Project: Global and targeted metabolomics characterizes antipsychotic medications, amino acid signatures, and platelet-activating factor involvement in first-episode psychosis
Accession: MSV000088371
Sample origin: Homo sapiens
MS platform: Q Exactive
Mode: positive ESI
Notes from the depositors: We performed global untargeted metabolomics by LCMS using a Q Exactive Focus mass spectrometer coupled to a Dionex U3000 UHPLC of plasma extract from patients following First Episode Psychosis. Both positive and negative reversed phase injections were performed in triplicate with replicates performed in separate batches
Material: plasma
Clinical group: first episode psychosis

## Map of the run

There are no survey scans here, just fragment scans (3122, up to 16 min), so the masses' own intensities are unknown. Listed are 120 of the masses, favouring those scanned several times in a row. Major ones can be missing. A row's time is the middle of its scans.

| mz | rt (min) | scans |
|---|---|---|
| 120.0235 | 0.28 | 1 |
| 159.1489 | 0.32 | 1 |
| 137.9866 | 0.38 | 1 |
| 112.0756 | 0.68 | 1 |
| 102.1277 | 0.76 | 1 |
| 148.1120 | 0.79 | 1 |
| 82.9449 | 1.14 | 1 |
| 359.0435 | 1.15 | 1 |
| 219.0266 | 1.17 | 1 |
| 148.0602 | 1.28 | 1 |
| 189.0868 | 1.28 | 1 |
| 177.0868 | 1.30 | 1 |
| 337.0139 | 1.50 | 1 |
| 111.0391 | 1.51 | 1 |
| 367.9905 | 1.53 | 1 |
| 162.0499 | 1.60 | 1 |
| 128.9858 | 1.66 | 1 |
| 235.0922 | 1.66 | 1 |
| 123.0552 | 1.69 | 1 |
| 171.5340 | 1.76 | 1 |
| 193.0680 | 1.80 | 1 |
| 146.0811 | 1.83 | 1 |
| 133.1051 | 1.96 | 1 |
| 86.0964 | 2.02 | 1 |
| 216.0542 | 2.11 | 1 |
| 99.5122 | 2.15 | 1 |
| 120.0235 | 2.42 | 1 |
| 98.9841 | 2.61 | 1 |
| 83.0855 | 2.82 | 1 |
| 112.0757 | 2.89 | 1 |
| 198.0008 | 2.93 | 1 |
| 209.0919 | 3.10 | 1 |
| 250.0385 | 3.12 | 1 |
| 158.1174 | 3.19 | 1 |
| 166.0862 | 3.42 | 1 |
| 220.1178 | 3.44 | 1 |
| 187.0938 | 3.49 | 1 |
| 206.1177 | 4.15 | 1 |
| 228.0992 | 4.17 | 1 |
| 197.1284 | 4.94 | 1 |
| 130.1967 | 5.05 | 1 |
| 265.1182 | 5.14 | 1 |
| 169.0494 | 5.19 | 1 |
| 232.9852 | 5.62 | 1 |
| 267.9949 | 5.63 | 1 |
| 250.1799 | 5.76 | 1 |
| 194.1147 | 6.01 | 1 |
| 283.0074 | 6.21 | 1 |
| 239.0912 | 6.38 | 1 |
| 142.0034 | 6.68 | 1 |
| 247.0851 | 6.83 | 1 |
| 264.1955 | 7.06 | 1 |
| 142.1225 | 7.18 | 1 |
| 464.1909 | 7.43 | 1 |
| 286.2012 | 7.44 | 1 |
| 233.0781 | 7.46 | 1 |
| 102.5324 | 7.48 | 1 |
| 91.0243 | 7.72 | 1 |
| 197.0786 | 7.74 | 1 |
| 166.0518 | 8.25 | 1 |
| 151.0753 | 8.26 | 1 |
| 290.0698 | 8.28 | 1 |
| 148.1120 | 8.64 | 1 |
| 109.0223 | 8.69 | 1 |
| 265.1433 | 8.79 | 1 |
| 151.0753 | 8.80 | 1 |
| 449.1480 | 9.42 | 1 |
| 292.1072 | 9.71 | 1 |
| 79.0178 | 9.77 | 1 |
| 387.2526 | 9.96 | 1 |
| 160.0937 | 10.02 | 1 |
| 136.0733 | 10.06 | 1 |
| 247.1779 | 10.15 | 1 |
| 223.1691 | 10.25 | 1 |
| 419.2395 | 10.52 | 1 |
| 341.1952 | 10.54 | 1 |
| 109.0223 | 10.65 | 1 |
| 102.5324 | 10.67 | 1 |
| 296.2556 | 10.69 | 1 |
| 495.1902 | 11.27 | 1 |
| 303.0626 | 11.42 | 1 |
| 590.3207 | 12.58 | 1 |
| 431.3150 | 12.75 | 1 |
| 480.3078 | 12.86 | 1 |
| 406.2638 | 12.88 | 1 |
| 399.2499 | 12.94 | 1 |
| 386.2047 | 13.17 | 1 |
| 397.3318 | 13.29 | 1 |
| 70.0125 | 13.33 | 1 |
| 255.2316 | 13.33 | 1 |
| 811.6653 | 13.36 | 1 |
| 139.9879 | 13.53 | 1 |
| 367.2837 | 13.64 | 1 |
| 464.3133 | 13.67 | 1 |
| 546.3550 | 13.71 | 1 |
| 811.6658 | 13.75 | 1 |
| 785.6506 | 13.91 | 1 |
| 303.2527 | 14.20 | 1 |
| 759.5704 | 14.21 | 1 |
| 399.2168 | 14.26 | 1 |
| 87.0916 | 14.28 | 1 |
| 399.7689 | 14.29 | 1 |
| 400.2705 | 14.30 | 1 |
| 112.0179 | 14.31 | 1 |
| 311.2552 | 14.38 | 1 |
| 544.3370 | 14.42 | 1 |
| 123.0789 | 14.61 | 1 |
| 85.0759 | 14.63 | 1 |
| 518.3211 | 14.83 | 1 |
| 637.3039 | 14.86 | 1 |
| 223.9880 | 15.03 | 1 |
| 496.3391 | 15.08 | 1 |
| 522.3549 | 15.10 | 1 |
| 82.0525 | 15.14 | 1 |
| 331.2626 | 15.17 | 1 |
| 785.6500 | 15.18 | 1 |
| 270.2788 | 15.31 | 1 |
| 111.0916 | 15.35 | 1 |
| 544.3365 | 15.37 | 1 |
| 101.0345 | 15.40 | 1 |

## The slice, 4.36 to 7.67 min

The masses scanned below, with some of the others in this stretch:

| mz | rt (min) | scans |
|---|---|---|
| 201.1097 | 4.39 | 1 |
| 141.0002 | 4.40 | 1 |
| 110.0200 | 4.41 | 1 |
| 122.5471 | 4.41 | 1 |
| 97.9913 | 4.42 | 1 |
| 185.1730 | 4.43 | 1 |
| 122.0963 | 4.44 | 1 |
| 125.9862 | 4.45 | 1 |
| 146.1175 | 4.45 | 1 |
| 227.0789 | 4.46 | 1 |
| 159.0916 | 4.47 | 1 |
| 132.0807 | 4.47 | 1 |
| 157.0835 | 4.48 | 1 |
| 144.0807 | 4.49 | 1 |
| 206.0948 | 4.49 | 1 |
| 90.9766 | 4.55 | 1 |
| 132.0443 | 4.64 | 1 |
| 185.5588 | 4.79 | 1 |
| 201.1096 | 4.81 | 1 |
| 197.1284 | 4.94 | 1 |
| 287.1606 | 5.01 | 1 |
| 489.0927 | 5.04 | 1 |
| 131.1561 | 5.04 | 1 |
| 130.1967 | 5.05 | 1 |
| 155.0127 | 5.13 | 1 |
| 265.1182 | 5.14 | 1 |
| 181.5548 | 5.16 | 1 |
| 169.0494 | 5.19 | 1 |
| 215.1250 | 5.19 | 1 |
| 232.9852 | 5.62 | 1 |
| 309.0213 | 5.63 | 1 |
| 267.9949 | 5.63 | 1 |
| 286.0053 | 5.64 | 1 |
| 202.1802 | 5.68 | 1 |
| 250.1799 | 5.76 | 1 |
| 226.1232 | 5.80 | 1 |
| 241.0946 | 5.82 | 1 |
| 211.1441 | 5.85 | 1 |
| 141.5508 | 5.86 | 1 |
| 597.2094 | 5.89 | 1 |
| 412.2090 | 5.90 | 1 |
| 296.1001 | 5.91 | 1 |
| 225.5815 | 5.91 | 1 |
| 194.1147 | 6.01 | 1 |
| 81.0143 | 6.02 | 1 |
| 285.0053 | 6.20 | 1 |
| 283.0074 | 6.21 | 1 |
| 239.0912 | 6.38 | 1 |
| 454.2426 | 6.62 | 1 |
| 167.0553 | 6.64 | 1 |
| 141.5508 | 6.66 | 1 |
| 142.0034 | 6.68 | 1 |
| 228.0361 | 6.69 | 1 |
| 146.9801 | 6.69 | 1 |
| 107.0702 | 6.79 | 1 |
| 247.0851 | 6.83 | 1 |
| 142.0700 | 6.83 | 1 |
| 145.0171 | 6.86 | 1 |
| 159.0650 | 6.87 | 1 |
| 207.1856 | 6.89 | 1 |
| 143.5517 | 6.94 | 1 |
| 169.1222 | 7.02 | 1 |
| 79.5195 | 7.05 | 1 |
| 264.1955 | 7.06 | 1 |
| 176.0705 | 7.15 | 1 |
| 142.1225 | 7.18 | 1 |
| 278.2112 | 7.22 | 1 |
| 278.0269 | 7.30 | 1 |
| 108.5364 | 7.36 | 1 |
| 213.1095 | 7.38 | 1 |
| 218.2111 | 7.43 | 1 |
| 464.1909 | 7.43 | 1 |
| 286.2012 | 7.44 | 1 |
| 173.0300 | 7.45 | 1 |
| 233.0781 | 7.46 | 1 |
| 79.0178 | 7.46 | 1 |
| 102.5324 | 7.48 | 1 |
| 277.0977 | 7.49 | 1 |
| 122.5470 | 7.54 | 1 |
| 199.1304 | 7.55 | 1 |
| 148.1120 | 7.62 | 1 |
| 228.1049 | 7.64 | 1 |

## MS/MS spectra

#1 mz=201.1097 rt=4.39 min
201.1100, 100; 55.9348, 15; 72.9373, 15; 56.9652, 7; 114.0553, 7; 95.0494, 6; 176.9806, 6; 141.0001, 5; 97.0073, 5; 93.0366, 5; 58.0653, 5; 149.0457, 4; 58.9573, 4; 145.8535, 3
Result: Likely inorganic or metal-containing ion. A better scan would help confirm this. Estimated probability 0.78.

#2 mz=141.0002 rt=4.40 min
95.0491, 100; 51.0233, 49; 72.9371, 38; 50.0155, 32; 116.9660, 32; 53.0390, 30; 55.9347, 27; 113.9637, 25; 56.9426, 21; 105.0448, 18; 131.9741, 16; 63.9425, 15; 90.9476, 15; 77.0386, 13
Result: The ion is C6H5O2S+. Some main peaks are unassigned, so the spectrum may be mixed.

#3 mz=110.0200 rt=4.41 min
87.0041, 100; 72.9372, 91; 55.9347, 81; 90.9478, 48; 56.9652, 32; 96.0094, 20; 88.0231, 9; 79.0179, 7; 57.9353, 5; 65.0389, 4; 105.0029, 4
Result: Likely inorganic or metal-containing ion. Estimated probability 0.80.

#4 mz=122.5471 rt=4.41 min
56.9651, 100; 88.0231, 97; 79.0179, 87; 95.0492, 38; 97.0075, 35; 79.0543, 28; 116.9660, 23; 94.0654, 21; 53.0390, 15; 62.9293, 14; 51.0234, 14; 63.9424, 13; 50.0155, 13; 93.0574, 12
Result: Unassigned.

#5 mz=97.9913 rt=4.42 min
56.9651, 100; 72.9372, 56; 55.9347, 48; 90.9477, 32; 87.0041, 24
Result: Likely inorganic or metal-containing ion. Estimated probability 0.80.

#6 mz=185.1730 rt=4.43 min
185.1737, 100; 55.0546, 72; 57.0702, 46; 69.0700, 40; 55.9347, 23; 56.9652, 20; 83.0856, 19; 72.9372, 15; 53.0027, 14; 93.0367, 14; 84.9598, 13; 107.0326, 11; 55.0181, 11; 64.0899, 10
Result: Ion formula probably C11H22NO+. The selected precursor is its M+1 isotope peak. Estimated probability 0.82.

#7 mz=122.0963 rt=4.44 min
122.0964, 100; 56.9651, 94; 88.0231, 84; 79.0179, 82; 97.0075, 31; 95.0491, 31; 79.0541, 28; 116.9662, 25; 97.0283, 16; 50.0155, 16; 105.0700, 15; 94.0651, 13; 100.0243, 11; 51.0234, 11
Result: Ion formula probably C8H12N+. A better scan would help confirm this. Some main peaks are unassigned, so the spectrum may be mixed.

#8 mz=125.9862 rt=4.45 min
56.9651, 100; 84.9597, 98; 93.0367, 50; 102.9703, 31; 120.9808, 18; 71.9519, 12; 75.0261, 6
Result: Likely inorganic or metal-containing ion. Estimated probability 0.80.

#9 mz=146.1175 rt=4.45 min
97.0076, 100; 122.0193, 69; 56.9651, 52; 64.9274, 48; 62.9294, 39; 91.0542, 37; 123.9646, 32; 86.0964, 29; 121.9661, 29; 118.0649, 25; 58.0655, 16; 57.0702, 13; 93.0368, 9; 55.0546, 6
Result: Ion formula probably C7H16NO2+. Some main peaks are unassigned, so the spectrum may be mixed.

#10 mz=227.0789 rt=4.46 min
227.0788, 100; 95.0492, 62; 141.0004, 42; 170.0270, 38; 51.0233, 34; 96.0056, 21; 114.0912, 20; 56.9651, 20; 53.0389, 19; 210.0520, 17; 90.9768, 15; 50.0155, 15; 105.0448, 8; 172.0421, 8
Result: [M+Na]+ of C11H12N2O2, probably Tryptophan, NC(Cc1c[nH]c2ccccc12)C(=O)O. Estimated probability 0.83. Class: Indoles and derivatives.
Ranked candidates for C11H12N2O2 [M+Na]+:
- 0.83 Tryptophan, NC(Cc1c[nH]c2ccccc12)C(=O)O
- 0.03 Isotryptophan, NC(Cc1cc2ccccc2[nH]1)C(=O)O
- 0.14 something else
Assigned peaks:
- 227.0788 precursor
- 210.0520 C11H9NNaO2+ (NH3 lost)
- 105.0448 C6H5N2+
- 96.0056 C2H3NNaO2+
- 95.0492 C6H7O+
- 53.0389 C4H5+
- 51.0233 C4H3+
- 50.0155 C4H2+•

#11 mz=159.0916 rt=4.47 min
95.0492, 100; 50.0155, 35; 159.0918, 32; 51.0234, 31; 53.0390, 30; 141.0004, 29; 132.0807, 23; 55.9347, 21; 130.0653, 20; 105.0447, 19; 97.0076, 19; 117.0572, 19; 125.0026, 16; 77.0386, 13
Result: The ion is C10H11N2+. Another ion of the same compound would help confirm this.

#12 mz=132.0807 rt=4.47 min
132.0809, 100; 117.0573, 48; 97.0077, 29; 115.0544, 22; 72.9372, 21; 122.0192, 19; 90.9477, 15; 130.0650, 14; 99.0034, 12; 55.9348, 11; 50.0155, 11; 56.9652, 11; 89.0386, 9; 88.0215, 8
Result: The ion is C9H10N+.

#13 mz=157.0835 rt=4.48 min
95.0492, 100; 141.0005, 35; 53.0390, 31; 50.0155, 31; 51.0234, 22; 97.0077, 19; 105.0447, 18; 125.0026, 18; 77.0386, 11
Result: Ion formula probably C6H14NaO3+. This spectrum alone may not be enough to confirm it.

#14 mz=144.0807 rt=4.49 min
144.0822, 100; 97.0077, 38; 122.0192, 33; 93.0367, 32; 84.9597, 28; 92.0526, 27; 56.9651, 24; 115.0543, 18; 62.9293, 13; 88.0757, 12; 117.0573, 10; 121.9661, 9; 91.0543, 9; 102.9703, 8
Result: Ion formula probably C10H10N+. A better scan would help confirm this. Some main peaks are unassigned, so the spectrum may be mixed.

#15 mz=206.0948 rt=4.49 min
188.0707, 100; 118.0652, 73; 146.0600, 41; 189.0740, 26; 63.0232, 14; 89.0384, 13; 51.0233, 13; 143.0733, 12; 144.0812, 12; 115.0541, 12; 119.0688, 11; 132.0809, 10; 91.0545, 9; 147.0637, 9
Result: By mass alone: 144.0812 C10H10N+, 132.0809 C9H10N+, 118.0652 C8H8N+, 115.0541 C9H7+, 91.0545 C7H7+, 89.0384 C7H5+, 63.0232 C5H3+, 51.0233 C4H3+.

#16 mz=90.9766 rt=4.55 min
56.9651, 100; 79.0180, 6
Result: Likely salt cluster ion. Estimated probability 0.80.

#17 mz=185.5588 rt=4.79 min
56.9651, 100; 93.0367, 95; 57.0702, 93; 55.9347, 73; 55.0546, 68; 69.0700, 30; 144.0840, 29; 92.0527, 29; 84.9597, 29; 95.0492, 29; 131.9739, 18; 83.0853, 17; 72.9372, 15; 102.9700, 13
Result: Unassigned.

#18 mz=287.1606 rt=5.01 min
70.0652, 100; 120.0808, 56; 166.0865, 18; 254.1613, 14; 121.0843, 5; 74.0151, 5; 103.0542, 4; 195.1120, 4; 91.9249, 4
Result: By mass alone: 120.0808 C8H10N+, 70.0652 C4H8N+. Commonly read as 120.0808 (phenylalanine immonium), 70.0652 (proline immonium), though other structures fit. Candidate ion formulas, none certain: C13H23N2O5+, score 0.23.

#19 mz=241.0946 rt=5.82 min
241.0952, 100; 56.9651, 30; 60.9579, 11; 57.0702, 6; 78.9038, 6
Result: The ion is C12H14N2NaO2+. Another ion of the same compound would help confirm this.

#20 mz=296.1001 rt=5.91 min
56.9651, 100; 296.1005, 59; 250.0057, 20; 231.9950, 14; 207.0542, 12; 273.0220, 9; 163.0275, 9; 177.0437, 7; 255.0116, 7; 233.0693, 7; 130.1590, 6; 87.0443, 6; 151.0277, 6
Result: By mass alone: 87.0443 C4H7O2+.

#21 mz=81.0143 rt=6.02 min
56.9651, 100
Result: Likely inorganic or metal-containing ion. Estimated probability 0.80.

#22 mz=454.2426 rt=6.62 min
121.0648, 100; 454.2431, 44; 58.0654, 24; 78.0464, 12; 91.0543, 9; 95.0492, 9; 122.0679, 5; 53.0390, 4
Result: Candidate ion formulas, none certain: C23H36NO8+, score 0.75. Assuming C23H36NO8+: fragments: 121.0648 C8H9O+, 95.0492 C6H7O+, 91.0543 C7H7+, 53.0390 C4H5+.

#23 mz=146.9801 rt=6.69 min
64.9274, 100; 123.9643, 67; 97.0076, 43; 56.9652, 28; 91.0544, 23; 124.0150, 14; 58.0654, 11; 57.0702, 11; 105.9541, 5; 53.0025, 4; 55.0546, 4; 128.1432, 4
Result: Likely inorganic or metal-containing ion. Estimated probability 0.80.

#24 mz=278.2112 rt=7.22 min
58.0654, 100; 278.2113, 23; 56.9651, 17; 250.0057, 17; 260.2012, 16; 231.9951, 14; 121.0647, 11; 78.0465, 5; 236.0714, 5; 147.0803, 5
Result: [M+H]+ of C17H27NO2, probably Venlafaxine, COc1ccc(C(CN(C)C)C2(O)CCCCC2)cc1. Estimated probability 0.90. Class: Phenol ethers.
Ranked candidates for C17H27NO2 [M+H]+:
- 0.90 Venlafaxine, COc1ccc(C(CN(C)C)C2(O)CCCCC2)cc1
- 0.10 something else
Assigned peaks:
- 278.2113 precursor
- 260.2012 C17H26NO+ (H2O lost)
- 147.0803 C10H11O+
- 121.0647 C8H9O+
- 58.0654 C3H8N+ dimethyliminium

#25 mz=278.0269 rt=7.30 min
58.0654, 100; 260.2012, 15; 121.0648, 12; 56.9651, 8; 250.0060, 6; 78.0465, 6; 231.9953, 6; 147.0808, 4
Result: By mass alone: 58.0654 C3H8N+. Candidate ion formulas, none certain: C10H9NNaO7+, score 0.33; C5H13NO10P+, score 0.18.

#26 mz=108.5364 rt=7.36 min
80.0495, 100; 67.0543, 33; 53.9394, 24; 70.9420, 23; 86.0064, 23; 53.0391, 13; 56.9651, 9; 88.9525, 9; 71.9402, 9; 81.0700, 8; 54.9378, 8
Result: No confident match or formula.

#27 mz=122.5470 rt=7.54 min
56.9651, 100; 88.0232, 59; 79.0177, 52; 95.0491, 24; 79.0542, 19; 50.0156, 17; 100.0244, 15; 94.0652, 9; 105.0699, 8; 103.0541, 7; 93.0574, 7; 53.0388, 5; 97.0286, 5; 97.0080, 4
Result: No confident match or formula.

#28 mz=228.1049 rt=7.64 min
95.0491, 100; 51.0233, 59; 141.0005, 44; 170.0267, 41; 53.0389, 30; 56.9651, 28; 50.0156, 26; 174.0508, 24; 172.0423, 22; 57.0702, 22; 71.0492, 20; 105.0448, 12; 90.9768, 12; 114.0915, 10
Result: Ion formula probably C11H18NO2S+. Estimated probability 0.57. Class: Benzene and substituted derivatives.
Assigned peaks:
- 174.0508 C11H10S+•
- 172.0423 C7H10NO2S+ (C4H8 lost)
- 170.0267 C7H8NO2S+ (C4H10 lost)
- 141.0005 C6H5O2S+ (C5H13N lost)
- 114.0915 C6H12NO+
- 95.0491 C6H7O+
- 71.0492 C4H7O+
- 57.0702 C4H9+
- 53.0389 C4H5+
- 51.0233 C4H3+
- 50.0156 C4H2+•

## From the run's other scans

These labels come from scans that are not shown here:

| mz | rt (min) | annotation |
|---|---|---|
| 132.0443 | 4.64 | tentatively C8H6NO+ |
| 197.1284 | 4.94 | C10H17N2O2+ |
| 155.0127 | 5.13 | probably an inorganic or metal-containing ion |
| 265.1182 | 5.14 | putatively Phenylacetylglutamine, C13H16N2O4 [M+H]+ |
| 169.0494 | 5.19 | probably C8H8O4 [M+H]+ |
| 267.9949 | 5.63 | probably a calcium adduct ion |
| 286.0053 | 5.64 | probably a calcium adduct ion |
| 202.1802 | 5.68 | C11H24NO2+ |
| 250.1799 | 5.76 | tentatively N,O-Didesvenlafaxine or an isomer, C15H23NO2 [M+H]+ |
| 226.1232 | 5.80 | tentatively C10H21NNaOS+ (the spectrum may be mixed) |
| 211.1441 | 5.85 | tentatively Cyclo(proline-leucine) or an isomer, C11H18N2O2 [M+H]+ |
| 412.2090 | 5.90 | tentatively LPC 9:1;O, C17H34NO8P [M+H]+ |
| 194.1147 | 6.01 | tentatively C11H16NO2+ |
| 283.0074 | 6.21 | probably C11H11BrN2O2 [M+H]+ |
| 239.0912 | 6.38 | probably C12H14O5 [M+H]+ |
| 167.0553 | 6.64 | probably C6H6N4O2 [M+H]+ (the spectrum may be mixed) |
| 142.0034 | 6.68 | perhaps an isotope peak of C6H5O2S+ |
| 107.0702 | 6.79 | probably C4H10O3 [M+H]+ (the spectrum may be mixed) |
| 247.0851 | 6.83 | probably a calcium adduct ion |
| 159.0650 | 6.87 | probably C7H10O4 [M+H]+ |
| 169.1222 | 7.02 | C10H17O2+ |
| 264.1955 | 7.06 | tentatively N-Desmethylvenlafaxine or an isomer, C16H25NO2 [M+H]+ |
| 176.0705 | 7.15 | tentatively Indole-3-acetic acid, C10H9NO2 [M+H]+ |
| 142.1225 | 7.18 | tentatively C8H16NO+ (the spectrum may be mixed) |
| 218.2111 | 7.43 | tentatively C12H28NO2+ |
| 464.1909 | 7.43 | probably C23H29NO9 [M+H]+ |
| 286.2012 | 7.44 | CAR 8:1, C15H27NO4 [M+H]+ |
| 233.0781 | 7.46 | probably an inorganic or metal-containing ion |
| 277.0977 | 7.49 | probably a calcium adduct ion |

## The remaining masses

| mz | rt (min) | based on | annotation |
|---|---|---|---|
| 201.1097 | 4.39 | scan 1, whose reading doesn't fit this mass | not assigned |
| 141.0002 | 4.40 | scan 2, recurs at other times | probably C6H5O2S+ (the spectrum may be mixed) (perhaps background, or a peak's tail) |
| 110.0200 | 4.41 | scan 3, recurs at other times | probably an inorganic or metal-containing ion (perhaps background, or a peak's tail) |
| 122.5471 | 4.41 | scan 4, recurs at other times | not assigned (perhaps background, or a peak's tail) |
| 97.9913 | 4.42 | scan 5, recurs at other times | probably an inorganic or metal-containing ion (perhaps background, or a peak's tail) |
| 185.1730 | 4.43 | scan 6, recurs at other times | perhaps an isotope peak of C11H22NO+ (perhaps background, or a peak's tail) |
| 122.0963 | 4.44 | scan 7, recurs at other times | tentatively C8H12N+ (the spectrum may be mixed) (perhaps background, or a peak's tail) |
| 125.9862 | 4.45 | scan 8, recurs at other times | probably an inorganic or metal-containing ion (perhaps background, or a peak's tail) |
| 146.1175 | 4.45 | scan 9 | tentatively C7H16NO2+ (the spectrum may be mixed) |
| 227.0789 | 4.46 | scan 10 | likely Tryptophan, C11H12N2O2 [M+Na]+ |
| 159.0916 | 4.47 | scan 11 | probably C10H11N2+ |
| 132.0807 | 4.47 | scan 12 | probably C9H10N+ |
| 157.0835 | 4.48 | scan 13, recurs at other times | tentatively C6H14NaO3+ (perhaps background, or a peak's tail) |
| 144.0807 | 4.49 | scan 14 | tentatively C10H10N+ (the spectrum may be mixed) |
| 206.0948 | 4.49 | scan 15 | not assigned |
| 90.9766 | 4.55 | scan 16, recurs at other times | probably a salt cluster ion (perhaps background, or a peak's tail) |
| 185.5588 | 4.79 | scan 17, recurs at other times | not assigned (perhaps background, or a peak's tail) |
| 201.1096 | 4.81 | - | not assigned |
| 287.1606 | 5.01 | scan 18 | not assigned |
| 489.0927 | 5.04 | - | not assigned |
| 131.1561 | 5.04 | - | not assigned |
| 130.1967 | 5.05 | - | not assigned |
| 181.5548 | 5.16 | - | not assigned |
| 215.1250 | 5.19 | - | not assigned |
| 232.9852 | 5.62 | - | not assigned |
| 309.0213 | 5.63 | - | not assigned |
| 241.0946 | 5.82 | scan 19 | probably C12H14N2NaO2+ |
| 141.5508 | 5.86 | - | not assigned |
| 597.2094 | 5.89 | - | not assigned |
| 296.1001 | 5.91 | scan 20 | not assigned |
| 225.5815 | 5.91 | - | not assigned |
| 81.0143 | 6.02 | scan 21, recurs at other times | probably an inorganic or metal-containing ion (perhaps background, or a peak's tail) |
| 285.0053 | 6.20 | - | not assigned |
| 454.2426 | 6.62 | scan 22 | not assigned |
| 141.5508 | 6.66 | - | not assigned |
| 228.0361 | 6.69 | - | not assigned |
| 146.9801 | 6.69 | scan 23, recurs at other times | probably an inorganic or metal-containing ion (perhaps background, or a peak's tail) |
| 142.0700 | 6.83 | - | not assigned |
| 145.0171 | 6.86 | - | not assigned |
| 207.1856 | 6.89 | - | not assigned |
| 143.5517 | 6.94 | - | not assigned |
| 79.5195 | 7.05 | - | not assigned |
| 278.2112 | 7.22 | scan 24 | likely Venlafaxine, C17H27NO2 [M+H]+ |
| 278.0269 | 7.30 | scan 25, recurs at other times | not assigned (perhaps background, or a peak's tail) |
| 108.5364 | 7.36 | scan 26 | not assigned |
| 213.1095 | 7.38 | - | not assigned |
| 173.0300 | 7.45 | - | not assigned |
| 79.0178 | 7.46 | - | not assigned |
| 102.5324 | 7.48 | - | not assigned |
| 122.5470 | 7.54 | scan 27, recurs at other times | not assigned (perhaps background, or a peak's tail) |
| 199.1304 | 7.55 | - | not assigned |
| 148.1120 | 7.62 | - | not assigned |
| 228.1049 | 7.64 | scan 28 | tentatively C11H18NO2S+ |